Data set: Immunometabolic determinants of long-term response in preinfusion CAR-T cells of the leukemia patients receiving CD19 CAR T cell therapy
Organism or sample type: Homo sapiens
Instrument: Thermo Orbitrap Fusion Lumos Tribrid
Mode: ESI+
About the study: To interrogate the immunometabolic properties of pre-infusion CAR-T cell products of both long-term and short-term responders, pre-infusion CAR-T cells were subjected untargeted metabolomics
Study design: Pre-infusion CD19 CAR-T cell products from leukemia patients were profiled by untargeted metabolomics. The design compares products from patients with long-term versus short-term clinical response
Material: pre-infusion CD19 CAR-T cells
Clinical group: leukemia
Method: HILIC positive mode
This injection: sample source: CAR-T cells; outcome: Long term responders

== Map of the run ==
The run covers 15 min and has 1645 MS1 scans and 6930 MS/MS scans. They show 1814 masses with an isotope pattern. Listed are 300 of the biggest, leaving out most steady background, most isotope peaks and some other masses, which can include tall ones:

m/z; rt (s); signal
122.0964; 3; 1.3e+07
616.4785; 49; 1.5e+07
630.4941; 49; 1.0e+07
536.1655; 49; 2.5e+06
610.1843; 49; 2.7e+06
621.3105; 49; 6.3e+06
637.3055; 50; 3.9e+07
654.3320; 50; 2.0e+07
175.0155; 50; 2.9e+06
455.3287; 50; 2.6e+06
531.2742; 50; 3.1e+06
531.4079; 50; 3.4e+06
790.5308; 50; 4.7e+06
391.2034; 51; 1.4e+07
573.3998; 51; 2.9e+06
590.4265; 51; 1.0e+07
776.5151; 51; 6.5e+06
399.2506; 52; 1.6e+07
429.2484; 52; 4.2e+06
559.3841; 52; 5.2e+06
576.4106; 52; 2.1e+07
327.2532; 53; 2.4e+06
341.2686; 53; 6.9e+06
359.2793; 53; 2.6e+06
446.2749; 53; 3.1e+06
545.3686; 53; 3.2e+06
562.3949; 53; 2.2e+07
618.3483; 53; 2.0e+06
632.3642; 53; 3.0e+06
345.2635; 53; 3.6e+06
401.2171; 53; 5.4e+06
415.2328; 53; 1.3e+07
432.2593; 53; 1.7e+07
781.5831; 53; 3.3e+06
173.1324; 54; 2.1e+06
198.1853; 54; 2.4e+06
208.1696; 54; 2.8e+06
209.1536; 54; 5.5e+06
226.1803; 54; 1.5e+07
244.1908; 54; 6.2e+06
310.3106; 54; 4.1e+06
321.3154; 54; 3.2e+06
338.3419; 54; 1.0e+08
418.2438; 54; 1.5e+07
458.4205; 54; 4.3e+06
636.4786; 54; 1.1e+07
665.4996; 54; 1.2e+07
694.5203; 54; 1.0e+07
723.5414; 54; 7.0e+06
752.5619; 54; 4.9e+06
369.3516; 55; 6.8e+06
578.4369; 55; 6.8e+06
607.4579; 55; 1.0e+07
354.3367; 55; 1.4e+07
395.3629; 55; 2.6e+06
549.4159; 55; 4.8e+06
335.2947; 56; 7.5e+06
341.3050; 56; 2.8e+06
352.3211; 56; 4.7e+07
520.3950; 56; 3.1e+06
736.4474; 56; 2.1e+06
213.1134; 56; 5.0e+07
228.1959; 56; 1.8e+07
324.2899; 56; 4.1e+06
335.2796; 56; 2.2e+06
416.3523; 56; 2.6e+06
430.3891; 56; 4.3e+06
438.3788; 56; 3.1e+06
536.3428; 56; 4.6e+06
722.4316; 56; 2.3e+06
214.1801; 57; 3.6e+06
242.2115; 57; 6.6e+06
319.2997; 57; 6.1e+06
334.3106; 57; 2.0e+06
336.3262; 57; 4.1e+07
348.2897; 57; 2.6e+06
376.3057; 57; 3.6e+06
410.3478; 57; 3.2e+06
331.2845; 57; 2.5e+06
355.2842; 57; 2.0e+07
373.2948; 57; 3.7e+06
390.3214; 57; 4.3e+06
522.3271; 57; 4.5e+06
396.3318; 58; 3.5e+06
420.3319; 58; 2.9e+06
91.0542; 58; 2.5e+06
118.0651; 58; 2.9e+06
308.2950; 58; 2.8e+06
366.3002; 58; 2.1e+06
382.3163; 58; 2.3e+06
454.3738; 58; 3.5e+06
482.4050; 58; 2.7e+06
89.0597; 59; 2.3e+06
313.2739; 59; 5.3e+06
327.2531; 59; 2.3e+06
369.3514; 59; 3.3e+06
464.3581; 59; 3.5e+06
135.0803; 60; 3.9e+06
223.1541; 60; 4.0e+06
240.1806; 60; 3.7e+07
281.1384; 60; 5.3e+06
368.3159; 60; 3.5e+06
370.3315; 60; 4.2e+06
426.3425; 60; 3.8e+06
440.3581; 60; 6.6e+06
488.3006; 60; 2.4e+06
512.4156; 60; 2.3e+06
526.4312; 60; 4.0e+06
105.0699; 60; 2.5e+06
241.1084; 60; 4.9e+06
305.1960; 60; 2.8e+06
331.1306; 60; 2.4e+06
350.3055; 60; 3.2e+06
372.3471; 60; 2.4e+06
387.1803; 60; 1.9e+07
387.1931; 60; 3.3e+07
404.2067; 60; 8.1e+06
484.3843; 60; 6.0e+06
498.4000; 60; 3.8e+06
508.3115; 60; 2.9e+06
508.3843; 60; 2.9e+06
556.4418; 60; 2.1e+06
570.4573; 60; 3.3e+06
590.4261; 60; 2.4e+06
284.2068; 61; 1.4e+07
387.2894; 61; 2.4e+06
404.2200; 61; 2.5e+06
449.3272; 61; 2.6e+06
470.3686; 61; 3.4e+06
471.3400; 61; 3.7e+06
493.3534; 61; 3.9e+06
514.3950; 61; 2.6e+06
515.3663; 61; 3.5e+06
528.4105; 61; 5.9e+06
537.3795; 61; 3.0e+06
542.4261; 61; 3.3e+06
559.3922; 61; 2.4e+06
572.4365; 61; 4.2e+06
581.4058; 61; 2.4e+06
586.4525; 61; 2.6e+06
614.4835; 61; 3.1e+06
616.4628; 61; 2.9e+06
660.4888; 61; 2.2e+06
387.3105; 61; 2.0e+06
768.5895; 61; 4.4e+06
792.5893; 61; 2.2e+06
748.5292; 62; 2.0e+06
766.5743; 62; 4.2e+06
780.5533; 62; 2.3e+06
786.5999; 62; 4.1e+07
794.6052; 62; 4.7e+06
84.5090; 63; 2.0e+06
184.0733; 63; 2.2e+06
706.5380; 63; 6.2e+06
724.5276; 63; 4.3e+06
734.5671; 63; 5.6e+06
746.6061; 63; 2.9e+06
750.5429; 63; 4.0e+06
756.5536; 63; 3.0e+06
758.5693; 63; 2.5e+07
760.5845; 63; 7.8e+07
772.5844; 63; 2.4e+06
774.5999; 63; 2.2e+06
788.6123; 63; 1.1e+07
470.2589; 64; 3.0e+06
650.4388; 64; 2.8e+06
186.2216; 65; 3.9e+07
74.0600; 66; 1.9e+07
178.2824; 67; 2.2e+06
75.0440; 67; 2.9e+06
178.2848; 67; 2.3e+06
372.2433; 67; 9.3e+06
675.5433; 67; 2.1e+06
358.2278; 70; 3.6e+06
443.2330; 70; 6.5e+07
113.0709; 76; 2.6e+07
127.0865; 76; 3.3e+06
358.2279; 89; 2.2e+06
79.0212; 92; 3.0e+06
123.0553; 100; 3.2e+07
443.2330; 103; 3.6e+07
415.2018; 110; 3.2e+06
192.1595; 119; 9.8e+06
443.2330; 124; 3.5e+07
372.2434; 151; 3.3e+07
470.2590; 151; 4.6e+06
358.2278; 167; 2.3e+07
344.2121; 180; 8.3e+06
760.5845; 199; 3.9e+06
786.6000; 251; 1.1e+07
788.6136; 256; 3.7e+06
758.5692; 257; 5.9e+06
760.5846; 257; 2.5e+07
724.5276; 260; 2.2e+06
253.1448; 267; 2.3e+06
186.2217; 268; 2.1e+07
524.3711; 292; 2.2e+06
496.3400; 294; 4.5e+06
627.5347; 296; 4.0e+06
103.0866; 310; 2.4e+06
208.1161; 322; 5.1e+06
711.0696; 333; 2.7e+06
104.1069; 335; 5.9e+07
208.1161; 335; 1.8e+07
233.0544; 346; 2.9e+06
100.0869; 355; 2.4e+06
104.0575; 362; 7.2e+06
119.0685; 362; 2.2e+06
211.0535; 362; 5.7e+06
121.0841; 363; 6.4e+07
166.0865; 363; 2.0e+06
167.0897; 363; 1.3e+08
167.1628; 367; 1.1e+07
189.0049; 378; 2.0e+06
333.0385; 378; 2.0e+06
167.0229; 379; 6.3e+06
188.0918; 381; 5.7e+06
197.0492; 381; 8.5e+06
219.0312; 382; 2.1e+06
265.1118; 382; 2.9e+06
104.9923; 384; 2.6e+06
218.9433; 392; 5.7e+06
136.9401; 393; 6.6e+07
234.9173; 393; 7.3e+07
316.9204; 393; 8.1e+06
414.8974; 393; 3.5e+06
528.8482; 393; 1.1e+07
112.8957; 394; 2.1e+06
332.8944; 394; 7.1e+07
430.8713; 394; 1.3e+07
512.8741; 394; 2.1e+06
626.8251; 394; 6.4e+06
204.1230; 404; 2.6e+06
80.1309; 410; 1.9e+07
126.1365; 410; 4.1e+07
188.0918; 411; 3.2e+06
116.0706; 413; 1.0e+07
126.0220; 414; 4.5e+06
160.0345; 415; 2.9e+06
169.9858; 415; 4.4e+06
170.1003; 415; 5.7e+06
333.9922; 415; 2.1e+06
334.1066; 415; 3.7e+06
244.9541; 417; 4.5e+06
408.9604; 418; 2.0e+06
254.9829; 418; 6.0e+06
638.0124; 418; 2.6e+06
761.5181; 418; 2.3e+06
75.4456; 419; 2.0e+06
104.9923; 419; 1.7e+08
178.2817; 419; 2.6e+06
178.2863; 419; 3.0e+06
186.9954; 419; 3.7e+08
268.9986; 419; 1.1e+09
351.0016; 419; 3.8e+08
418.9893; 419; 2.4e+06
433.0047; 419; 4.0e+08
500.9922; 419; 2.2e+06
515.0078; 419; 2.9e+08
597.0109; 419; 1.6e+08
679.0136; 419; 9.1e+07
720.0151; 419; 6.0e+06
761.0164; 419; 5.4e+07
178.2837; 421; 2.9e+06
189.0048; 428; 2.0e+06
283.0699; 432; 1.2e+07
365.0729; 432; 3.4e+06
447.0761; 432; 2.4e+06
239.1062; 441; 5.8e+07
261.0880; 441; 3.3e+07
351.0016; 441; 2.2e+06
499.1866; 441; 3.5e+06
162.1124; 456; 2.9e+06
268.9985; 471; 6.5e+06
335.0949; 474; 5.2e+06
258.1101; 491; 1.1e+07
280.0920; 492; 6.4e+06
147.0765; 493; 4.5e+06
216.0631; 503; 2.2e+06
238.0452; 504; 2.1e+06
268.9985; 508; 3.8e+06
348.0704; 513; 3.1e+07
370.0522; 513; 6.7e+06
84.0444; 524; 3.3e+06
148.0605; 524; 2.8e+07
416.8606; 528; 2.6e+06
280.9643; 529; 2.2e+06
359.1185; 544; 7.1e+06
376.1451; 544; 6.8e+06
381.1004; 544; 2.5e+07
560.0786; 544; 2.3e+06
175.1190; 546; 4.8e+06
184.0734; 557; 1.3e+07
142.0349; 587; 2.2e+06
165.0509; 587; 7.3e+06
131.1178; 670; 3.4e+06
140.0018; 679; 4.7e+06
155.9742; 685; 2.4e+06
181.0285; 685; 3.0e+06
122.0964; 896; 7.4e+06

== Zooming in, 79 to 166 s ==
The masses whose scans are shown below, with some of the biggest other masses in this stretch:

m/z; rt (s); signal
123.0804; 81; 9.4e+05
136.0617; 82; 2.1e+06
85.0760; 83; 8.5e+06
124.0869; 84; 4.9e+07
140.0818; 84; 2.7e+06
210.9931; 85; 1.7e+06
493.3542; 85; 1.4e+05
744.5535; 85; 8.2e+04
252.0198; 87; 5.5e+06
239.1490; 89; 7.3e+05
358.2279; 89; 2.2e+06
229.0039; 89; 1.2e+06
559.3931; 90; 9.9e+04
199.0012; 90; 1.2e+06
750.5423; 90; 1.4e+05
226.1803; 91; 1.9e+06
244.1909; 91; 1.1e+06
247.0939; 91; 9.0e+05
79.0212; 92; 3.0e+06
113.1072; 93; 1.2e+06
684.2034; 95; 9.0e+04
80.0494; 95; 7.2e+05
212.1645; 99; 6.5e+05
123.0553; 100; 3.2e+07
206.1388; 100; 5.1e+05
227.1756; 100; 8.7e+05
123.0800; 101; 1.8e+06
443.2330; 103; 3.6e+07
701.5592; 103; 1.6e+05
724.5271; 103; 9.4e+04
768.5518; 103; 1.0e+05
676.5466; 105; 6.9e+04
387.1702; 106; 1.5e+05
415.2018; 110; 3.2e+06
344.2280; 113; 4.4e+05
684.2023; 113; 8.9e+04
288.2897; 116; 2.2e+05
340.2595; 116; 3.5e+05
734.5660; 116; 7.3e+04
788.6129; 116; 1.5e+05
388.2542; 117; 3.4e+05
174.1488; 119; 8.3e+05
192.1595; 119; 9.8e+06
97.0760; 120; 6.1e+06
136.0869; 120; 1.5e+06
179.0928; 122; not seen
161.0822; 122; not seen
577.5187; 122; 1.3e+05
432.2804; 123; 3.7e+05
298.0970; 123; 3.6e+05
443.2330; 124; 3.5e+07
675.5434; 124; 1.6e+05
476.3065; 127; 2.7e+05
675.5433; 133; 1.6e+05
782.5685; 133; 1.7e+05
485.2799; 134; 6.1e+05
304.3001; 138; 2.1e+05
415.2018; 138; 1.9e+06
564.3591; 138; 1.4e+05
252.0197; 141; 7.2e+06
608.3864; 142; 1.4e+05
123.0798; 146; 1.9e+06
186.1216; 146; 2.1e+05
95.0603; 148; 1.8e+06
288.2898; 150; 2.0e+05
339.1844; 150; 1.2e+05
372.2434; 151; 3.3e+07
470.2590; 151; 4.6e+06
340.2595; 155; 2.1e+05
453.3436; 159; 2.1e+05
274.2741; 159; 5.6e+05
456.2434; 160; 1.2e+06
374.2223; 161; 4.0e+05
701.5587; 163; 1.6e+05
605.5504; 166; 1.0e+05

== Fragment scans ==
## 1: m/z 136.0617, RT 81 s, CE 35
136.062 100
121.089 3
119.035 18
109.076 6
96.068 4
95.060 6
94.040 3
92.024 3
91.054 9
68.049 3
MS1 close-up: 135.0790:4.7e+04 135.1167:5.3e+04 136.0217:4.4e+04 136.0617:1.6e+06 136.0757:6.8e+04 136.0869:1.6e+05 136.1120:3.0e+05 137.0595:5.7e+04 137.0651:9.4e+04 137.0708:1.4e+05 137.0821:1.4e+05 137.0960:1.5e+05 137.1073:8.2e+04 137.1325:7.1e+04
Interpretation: Composition C5H6N5+; not identified further. Possibly formed in the source.

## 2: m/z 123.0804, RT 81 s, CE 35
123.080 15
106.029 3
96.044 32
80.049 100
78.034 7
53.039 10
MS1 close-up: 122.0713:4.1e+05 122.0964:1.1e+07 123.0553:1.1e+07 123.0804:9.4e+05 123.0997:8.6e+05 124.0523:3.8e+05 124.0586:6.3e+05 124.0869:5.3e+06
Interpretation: Best ion formula, uncertain: C8H11O+. The call may need more than this one scan. The spectrum may be mixed.

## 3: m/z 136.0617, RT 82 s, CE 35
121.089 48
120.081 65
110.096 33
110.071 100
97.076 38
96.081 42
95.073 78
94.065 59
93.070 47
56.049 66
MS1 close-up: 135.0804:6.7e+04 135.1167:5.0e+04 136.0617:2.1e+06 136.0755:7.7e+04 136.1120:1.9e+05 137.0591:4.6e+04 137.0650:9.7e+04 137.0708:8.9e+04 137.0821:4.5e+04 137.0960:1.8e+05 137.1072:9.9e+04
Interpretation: Composition C5H6N5+; not identified further. A better scan would help confirm this. Some main peaks are unassigned, so the spectrum may be mixed.

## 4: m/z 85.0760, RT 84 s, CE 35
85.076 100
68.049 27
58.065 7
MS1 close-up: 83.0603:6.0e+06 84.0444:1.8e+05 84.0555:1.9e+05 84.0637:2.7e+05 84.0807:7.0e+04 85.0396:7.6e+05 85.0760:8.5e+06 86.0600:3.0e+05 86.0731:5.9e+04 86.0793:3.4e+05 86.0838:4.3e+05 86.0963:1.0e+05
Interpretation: Likely formula C4H8N2 ([M+H]+, ion C4H9N2+). (p = 0.70).
Peak assignments:
58.065 = C3H8N+ loss of HCN
68.049 = C4H6N+ loss of NH3
85.076 = precursor
Candidates for C4H8N2 [M+H]+, with the chance of each:
17% 4-aminobutanenitrile, N#CCCCN
4% 3,4-dihydro-2H-pyrrol-5-amine, NC1=NCCC1
79% not listed

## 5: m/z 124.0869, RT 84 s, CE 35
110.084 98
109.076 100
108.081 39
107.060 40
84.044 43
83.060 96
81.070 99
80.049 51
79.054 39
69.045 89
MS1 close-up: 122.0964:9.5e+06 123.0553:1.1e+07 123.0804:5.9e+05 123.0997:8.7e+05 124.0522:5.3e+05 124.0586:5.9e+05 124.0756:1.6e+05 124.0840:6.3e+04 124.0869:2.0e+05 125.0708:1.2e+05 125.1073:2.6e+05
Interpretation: Composition C6H10N3+; not identified further. The spectrum may be mixed.

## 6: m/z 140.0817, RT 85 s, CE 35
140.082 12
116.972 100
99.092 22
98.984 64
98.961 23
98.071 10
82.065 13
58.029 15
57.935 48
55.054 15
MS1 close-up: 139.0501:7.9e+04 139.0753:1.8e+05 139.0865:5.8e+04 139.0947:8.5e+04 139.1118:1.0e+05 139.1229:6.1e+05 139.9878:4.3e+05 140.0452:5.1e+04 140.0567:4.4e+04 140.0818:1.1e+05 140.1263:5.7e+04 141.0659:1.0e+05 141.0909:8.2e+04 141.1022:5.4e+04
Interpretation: Likely formula C6H9N3O ([M+H]+, ion C6H10N3O+). Some main peaks are unassigned, so the spectrum may be mixed. The spectrum may be mixed.

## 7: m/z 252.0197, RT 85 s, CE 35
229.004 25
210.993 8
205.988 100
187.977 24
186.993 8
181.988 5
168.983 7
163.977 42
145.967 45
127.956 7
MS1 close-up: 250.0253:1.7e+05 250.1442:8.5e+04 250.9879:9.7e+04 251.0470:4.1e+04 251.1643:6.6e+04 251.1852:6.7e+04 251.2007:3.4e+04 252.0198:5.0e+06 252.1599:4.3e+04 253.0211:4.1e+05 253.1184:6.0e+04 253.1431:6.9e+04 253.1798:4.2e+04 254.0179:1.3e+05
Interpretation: Reads as inorganic or metal-containing ion. (p = 0.80)

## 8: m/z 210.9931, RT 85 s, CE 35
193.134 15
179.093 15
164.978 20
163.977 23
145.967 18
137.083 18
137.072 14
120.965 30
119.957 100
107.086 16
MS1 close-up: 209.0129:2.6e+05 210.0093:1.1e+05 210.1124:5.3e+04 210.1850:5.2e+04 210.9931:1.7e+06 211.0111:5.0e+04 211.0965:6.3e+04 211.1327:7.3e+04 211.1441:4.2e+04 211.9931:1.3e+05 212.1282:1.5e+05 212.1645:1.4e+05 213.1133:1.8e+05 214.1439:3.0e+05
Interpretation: Reads as inorganic or metal-containing ion. A better scan would help confirm this. (p = 0.78)

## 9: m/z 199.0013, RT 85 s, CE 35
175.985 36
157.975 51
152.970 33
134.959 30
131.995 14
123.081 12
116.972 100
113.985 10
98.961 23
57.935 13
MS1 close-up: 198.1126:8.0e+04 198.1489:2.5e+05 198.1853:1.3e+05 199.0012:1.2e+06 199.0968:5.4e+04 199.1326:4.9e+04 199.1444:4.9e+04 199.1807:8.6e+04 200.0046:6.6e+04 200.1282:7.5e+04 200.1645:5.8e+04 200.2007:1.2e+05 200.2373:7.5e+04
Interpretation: Reads as inorganic or metal-containing ion. (p = 0.80)

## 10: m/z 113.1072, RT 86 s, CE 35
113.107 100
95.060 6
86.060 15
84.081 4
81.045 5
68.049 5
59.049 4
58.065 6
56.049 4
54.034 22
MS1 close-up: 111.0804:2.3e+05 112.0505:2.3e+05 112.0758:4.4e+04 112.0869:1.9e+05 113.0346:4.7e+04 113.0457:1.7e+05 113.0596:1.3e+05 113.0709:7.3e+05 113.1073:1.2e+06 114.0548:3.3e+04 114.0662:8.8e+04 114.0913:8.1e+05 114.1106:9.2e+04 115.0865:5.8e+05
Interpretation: [M+H]+ of C6H12N2; a weak lead is 1,4-Diazabicyclo[2.2.2]octane, C1CN2CCN1CC2 or something close to it. (p = 0.53).
Peak assignments:
54.034 = C3H4N+ loss of C3H9N
56.049 = C3H6N+ loss of C3H7N
58.065 = C3H8N+ loss of C3H5N
68.049 = C4H6N+ loss of C2H7N
84.081 = C5H10N+ loss of CH3N
113.107 = precursor
Candidates for C6H12N2 [M+H]+, with the chance of each:
38% 1,4-Diazabicyclo[2.2.2]octane, C1CN2CCN1CC2
62% not listed

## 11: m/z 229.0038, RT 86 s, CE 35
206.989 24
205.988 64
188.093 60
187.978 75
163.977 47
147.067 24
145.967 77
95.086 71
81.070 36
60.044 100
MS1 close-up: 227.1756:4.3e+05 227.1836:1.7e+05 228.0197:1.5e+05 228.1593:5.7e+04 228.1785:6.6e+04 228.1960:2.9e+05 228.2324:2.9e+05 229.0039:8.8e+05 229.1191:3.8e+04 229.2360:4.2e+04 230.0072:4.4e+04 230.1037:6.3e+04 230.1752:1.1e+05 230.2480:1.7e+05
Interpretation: Reads as inorganic or metal-containing ion. (p = 0.80)

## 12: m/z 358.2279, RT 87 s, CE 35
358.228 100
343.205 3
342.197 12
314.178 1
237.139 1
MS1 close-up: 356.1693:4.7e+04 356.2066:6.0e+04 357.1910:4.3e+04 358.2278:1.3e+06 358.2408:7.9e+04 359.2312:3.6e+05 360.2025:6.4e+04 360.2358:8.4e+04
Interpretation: Tentatively CNc1ccc(C(=C2C=CC(=[N+](C)C)C=C2)c2ccc(N(C)C)cc2)cc1 (C24H28N3, [M]+). (p = 0.60). Class: Benzene and substituted derivatives.
Peak assignments:
237.139 = C16H17N2+
342.197 = C23H24N3+ loss of CH4
343.205 = C23H25N3+•
358.228 = precursor
Candidates for C24H28N3 [M]+, with the chance of each:
60% CNc1ccc(C(=C2C=CC(=[N+](C)C)C=C2)c2ccc(N(C)C)cc2)cc1
40% not listed

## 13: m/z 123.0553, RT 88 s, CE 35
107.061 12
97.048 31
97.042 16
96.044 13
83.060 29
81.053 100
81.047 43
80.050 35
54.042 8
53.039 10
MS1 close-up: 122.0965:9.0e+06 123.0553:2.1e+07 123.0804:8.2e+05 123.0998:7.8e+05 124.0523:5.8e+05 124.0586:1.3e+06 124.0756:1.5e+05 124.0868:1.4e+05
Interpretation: Composition C6H7N2O+; not identified further. Some main peaks are unassigned, so the spectrum may be mixed.

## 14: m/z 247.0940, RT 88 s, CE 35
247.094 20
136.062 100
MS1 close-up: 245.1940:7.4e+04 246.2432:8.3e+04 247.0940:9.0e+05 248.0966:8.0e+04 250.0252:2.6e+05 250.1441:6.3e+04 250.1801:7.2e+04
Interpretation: Likely formula C10H10N6O2 ([M+H]+, ion C10H11N6O2+). A better scan would help confirm this. (p = 0.77).
Peak assignments:
136.062 = C5H6N5+
247.094 = precursor
Candidates for C10H10N6O2 [M+H]+, with the chance of each:
11% Nc1ncnc2c1ncn2C1CCC(=O)NC1=O (in silico)
89% not listed

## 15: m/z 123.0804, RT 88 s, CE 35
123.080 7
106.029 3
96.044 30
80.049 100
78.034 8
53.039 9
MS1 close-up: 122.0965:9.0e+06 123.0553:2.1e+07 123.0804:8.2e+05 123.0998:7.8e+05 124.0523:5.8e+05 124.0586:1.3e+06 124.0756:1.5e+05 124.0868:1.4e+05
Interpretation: Best ion formula, uncertain: C8H11O+. The call may need more than this one scan. The spectrum may be mixed.

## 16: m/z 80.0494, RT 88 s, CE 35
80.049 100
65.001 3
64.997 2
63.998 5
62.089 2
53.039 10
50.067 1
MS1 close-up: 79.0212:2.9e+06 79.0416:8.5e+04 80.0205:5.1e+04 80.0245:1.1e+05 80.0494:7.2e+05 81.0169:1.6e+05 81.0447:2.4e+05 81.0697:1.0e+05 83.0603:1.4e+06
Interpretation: Composition C5H6N+; not identified further. Possibly formed in the source.

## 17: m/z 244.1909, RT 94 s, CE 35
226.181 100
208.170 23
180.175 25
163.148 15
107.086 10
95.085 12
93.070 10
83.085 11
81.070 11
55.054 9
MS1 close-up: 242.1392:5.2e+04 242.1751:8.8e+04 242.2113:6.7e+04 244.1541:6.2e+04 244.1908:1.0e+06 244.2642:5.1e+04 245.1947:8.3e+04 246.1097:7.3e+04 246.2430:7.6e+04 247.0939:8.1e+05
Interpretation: Likely formula C13H25NO3 ([M+H]+, ion C13H26NO3+). (p = 0.97). Class: Fatty Acyls.
Peak assignments:
55.054 = C4H7+
81.070 = C6H9+
83.085 = C6H11+
93.070 = C7H9+
95.085 = C7H11+
107.086 = C8H11+
163.148 = C12H19+
180.175 = C12H22N+ loss of CH2O2 + H2O
208.170 = C13H22NO+ loss of 2 H2O
226.181 = C13H24NO2+ loss of H2O
Candidates for C13H25NO3 [M+H]+, with the chance of each:
21% 13-amino-13-oxotridecanoic acid, NC(=O)CCCCCCCCCCCC(=O)O (in silico)
79% not listed

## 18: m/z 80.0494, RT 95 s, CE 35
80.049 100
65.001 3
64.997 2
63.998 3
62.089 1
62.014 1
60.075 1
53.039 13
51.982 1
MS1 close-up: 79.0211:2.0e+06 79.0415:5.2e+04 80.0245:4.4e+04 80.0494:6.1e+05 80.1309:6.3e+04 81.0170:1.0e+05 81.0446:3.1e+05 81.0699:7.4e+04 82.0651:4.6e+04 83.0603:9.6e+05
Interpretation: Composition C5H6N+; not identified further. (p = 0.96).
Peak assignments:
53.039 = C4H5+ loss of HCN
80.049 = precursor

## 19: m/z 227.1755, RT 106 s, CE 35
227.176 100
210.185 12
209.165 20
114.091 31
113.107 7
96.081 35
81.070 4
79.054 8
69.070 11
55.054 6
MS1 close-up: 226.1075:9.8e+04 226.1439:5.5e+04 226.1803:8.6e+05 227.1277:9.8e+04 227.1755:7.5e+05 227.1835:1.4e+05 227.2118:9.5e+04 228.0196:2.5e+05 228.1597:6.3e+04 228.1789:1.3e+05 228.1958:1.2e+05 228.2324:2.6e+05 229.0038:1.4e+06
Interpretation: Composition C12H23N2O2+; not identified further. (p = 0.99).
Peak assignments:
55.054 = C4H7+
69.070 = C5H9+
79.054 = C6H7+
81.070 = C6H9+
96.081 = C6H10N+
113.107 = C6H13N2+
114.091 = C6H12NO+
209.165 = C12H21N2O+ loss of H2O
227.176 = precursor

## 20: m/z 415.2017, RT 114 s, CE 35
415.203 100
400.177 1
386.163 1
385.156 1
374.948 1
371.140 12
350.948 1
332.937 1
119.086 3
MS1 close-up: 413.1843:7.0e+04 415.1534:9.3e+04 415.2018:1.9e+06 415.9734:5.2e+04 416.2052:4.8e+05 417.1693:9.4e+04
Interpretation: Composition C26H27N2O3+; not identified further. (p = 0.99). Class: Benzopyrans.
Peak assignments:
119.086 = C9H11+
371.140 = C23H19N2O3+ loss of C3H8
385.156 = C24H21N2O3+ loss of C2H6
415.203 = precursor

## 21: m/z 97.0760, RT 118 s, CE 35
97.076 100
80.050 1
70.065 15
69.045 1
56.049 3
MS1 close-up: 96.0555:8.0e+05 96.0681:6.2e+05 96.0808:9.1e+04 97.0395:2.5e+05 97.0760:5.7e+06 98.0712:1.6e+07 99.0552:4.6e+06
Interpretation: Composition C5H9N2+; not identified further. (p = 1.00).
Peak assignments:
56.049 = C3H6N+ loss of C2H3N
69.045 = C3H5N2+ loss of C2H4
70.065 = C4H8N+ loss of HCN
80.050 = C5H6N+ loss of NH3
97.076 = precursor
Candidates for C5H8N2 [M+H]+, with the chance of each:
7% 5-ethyl-1H-imidazole, CCc1cnc[nH]1
4% 4,5-dimethyl-1H-imidazole, Cc1nc[nH]c1C
89% not listed

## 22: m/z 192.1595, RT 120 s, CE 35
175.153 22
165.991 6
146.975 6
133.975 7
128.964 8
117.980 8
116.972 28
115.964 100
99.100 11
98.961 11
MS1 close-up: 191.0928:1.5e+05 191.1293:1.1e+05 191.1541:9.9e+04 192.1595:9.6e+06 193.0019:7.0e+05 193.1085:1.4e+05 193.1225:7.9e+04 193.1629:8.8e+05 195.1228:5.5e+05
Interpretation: Composition C9H22NO3+; not identified further. A better scan would help confirm this. Some main peaks are unassigned, so the spectrum may be mixed.

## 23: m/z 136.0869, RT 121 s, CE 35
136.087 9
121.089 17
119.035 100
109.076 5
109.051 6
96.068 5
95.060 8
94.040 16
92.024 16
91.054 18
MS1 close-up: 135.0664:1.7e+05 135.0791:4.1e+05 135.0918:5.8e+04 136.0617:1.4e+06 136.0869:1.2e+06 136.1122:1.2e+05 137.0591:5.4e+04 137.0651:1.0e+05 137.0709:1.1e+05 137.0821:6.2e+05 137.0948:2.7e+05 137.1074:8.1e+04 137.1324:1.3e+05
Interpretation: Composition C7H10N3+; not identified further. The spectrum may be mixed.

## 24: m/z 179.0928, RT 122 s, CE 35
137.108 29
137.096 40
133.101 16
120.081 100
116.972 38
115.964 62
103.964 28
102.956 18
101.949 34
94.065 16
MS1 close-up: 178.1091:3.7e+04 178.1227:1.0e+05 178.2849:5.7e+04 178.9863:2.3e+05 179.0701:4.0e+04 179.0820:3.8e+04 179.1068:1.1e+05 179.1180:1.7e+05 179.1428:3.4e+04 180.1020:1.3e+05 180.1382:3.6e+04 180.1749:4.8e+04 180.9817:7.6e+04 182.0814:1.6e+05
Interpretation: Best ion formula, uncertain: C8H11N4O+. A better scan would help confirm this.

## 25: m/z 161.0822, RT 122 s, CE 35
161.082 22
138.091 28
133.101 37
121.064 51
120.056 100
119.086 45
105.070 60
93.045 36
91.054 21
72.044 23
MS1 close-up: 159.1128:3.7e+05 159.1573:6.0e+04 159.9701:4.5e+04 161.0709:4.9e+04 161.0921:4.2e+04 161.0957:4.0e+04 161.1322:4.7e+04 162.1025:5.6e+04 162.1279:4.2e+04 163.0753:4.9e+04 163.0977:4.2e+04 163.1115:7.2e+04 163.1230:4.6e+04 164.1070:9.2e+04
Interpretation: Composition C8H9N4+; not identified further. A better scan would help confirm this.

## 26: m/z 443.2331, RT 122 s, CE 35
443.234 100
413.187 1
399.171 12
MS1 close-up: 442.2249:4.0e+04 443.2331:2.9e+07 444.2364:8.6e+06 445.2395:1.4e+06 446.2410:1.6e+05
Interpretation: Composition C28H31N2O3+; not identified further. (p = 1.00).
Peak assignments:
399.171 = C25H23N2O3+ loss of C3H8
413.187 = C26H25N2O3+ loss of C2H6
443.234 = precursor

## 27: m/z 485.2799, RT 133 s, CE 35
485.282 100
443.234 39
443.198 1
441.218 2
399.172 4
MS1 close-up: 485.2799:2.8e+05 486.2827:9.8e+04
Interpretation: Best ion formula, uncertain: C31H37N2O3+. (p = 0.79).
Peak assignments:
399.172 = C25H23N2O3+ loss of C6H14
441.218 = C28H29N2O3+ loss of C3H8
443.234 = C28H31N2O3+ loss of C3H6
485.282 = precursor
Candidates, with the chance of each:
11% CCNc1cc2oc3cc(=[N+](CC)C(C)C)c(C)cc-3c(-c3ccccc3C(=O)OCC)c2cc1C as [M]+
5% CCN=c1cc2oc3cc(N(CC)C(C)C)c(C)cc3c(-c3ccccc3C(=O)OCC)c-2cc1C as [M+H]+
84% not listed

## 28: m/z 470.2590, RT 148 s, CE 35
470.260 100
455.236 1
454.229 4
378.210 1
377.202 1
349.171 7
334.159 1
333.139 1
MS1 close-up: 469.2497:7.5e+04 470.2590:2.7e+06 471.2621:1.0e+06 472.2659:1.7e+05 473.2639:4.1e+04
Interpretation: [M]+ of C33H32N3; a weak lead is victoria blue B, CN(C)c1ccc(C(=C2C=CC(=[N+](C)C)C=C2)c2ccc(Nc3ccccc3)c3ccccc23)cc1 or something close to it. (p = 0.51).
Peak assignments:
333.139 = C24H17N2+
334.159 = C25H20N+
349.171 = C25H21N2+
377.202 = C27H25N2+ loss of C6H7N
454.229 = C32H28N3+ loss of CH4
455.236 = C32H29N3+•
470.260 = precursor
Candidates for C33H32N3 [M]+, with the chance of each:
44% victoria blue B, CN(C)c1ccc(C(=C2C=CC(=[N+](C)C)C=C2)c2ccc(Nc3ccccc3)c3ccccc23)cc1
56% not listed

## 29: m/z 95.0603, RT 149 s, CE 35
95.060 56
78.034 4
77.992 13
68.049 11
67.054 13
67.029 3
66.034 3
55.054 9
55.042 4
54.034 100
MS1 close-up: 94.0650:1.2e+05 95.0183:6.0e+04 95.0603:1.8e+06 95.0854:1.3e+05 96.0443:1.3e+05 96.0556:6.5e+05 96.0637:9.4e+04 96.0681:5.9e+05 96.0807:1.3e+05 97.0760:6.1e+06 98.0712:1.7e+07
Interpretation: Composition C5H7N2+; not identified further. Possibly formed in the source. (p = 1.00).
Peak assignments:
54.034 = C3H4N+ loss of C2H3N
55.054 = C4H7+ loss of CN2
68.049 = C4H6N+ loss of HCN
95.060 = precursor

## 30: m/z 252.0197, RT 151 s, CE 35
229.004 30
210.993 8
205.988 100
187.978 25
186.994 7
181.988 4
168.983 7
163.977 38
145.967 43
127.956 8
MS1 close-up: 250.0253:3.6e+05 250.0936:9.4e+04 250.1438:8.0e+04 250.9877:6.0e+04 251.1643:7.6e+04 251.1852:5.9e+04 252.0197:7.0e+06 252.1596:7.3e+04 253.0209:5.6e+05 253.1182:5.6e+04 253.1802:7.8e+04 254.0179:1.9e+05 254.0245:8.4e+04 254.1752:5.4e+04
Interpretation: Reads as inorganic or metal-containing ion. (p = 0.80)

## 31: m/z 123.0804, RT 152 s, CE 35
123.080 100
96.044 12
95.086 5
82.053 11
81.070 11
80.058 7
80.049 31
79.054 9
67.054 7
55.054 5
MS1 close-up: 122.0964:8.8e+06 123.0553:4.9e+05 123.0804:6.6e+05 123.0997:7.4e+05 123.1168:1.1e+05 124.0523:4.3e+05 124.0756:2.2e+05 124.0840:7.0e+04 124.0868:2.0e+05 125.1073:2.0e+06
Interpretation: Composition C8H11O+; not identified further. The spectrum may be mixed.

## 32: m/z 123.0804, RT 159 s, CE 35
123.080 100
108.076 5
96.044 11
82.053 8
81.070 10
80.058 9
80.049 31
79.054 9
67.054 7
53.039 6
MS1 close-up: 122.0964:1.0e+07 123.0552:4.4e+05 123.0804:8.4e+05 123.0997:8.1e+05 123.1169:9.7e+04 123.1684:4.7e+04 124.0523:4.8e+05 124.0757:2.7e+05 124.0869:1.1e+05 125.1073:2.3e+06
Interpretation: Likely formula C8H10O ([M+H]+, ion C8H11O+). The spectrum may be mixed.

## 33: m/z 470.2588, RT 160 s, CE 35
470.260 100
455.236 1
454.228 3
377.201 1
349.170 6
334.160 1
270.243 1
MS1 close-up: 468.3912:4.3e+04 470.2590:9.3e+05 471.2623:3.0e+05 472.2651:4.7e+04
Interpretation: [M]+ of C33H32N3; a weak lead is victoria blue B, CN(C)c1ccc(C(=C2C=CC(=[N+](C)C)C=C2)c2ccc(Nc3ccccc3)c3ccccc23)cc1 or something close to it. (p = 0.51).
Peak assignments:
349.170 = C25H21N2+
377.201 = C27H25N2+ loss of C6H7N
454.228 = C32H28N3+ loss of CH4
455.236 = C32H29N3+•
470.260 = precursor
Candidates for C33H32N3 [M]+, with the chance of each:
44% victoria blue B, CN(C)c1ccc(C(=C2C=CC(=[N+](C)C)C=C2)c2ccc(Nc3ccccc3)c3ccccc23)cc1
56% not listed

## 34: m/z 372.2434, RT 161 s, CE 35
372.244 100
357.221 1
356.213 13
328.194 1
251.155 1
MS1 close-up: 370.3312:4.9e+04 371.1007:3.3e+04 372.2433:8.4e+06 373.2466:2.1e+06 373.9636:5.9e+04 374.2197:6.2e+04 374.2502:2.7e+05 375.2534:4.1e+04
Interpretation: Likely Gentian violet cation, CN(C)c1ccc(C(=C2C=CC(=[N+](C)C)C=C2)c2ccc(N(C)C)cc2)cc1 (C25H30N3, [M]+). (p = 0.89). Class: Benzene and substituted derivatives.
Peak assignments:
251.155 = C17H19N2+
356.213 = C24H26N3+ loss of CH4
357.221 = C24H27N3+•
372.244 = precursor
Candidates, with the chance of each:
89% Gentian violet cation, CN(C)c1ccc(C(=C2C=CC(=[N+](C)C)C=C2)c2ccc(N(C)C)cc2)cc1 as [M]+
4% methylrosaniline, CN(C)c1ccc(C(O)(c2ccc(N(C)C)cc2)c2ccc(N(C)C)cc2)cc1 as [M+H-H2O]+
7% not listed

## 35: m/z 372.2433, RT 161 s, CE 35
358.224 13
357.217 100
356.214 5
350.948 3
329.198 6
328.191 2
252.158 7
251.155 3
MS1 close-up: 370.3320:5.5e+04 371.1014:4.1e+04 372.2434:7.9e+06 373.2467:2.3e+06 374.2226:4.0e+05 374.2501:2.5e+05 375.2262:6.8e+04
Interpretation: Composition C25H30N3+; not identified further.

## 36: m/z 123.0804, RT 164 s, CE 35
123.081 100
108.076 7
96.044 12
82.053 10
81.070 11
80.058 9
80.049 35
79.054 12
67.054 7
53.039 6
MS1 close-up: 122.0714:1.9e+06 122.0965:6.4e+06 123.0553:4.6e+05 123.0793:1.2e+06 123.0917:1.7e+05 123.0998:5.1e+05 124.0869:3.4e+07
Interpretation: Likely formula C8H10O ([M+H]+, ion C8H11O+). The spectrum may be mixed.

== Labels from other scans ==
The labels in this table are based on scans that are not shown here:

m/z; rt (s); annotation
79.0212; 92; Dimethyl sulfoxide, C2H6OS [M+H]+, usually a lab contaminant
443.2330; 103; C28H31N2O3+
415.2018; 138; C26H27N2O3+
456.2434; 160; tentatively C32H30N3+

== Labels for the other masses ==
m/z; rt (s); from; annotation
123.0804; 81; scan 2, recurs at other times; tentatively C8H11O+ (the spectrum may be mixed) (perhaps background, or a peak's tail)
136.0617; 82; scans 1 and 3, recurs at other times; probably C5H6N5+ (perhaps background, or a peak's tail)
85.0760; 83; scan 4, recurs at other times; probably C4H8N2 [M+H]+ (perhaps background, or a peak's tail)
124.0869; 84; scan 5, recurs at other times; probably C6H10N3+ (the spectrum may be mixed) (perhaps background, or a peak's tail)
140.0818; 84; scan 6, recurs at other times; probably C6H9N3O [M+H]+ (the spectrum may be mixed) (perhaps background, or a peak's tail)
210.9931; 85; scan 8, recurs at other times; probably an inorganic or metal-containing ion (perhaps background, or a peak's tail)
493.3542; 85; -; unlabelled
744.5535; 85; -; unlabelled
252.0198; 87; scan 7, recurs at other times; probably an inorganic or metal-containing ion (perhaps background, or a peak's tail)
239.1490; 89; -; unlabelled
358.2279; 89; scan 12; tentatively CNc1ccc(C(=C2C=CC(=[N+](C)C)C=C2)c2ccc(N(C)C)cc2)cc1, C24H28N3 [M]+, usually a lab contaminant
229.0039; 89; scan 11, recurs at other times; probably an inorganic or metal-containing ion (perhaps background, or a peak's tail)
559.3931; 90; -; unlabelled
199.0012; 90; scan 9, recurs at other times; probably an inorganic or metal-containing ion (perhaps background, or a peak's tail)
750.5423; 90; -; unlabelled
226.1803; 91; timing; probably [M+H-H2O]+ of the molecule that gives 244.1909 (C13H25NO3)
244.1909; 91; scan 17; probably C13H25NO3 [M+H]+
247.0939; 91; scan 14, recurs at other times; probably C10H10N6O2 [M+H]+ (perhaps background, or a peak's tail)
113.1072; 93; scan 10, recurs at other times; tentatively 1,4-Diazabicyclo[2.2.2]octane or an isomer, C6H12N2 [M+H]+, usually a lab contaminant (perhaps background, or a peak's tail)
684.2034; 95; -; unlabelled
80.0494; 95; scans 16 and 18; probably C5H6N+
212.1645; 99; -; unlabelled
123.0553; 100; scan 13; probably C6H7N2O+ (the spectrum may be mixed)
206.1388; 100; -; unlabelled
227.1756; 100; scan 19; C12H23N2O2+
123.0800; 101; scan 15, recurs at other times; tentatively C8H11O+ (the spectrum may be mixed) (perhaps background, or a peak's tail)
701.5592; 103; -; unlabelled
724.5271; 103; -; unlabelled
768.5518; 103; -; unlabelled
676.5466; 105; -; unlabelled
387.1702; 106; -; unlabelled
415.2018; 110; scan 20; C26H27N2O3+
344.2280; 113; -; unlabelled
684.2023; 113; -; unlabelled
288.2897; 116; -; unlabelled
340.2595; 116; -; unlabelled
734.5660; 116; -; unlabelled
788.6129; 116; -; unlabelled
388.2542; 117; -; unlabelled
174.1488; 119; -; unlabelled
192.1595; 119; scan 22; probably C9H22NO3+ (the spectrum may be mixed)
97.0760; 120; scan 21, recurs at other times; C5H9N2+ (perhaps background, or a peak's tail)
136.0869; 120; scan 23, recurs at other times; probably C7H10N3+ (the spectrum may be mixed) (perhaps background, or a peak's tail)
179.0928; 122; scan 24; tentatively C8H11N4O+ (not in the survey scan, so doubtful)
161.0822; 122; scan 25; probably C8H9N4+ (not in the survey scan, so doubtful)
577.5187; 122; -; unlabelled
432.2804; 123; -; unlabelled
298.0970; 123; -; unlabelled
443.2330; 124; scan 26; C28H31N2O3+
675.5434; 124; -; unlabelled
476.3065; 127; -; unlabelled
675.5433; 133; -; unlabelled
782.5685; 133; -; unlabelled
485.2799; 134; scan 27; tentatively C31H37N2O3+
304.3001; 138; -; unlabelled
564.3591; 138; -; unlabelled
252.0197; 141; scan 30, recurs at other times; probably an inorganic or metal-containing ion (perhaps background, or a peak's tail)
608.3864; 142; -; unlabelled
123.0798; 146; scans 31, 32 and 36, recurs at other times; probably C8H10O [M+H]+ (the spectrum may be mixed) (perhaps background, or a peak's tail)
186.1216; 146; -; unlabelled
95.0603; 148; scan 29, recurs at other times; C5H7N2+ (perhaps background, or a peak's tail)
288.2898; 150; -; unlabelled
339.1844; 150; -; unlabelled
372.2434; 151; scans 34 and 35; likely Gentian violet cation, C25H30N3 [M]+, usually a lab contaminant
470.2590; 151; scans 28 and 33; tentatively victoria blue B or an isomer, C33H32N3 [M]+
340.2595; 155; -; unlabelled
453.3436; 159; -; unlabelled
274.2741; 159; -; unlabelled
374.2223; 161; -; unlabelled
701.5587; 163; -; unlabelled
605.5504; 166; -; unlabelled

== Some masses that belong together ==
- At 91 s, 2 masses probably come from one molecule, C13H25NO3: 244.1909 [M+H]+ and 226.1803 [M+H-H2O]+.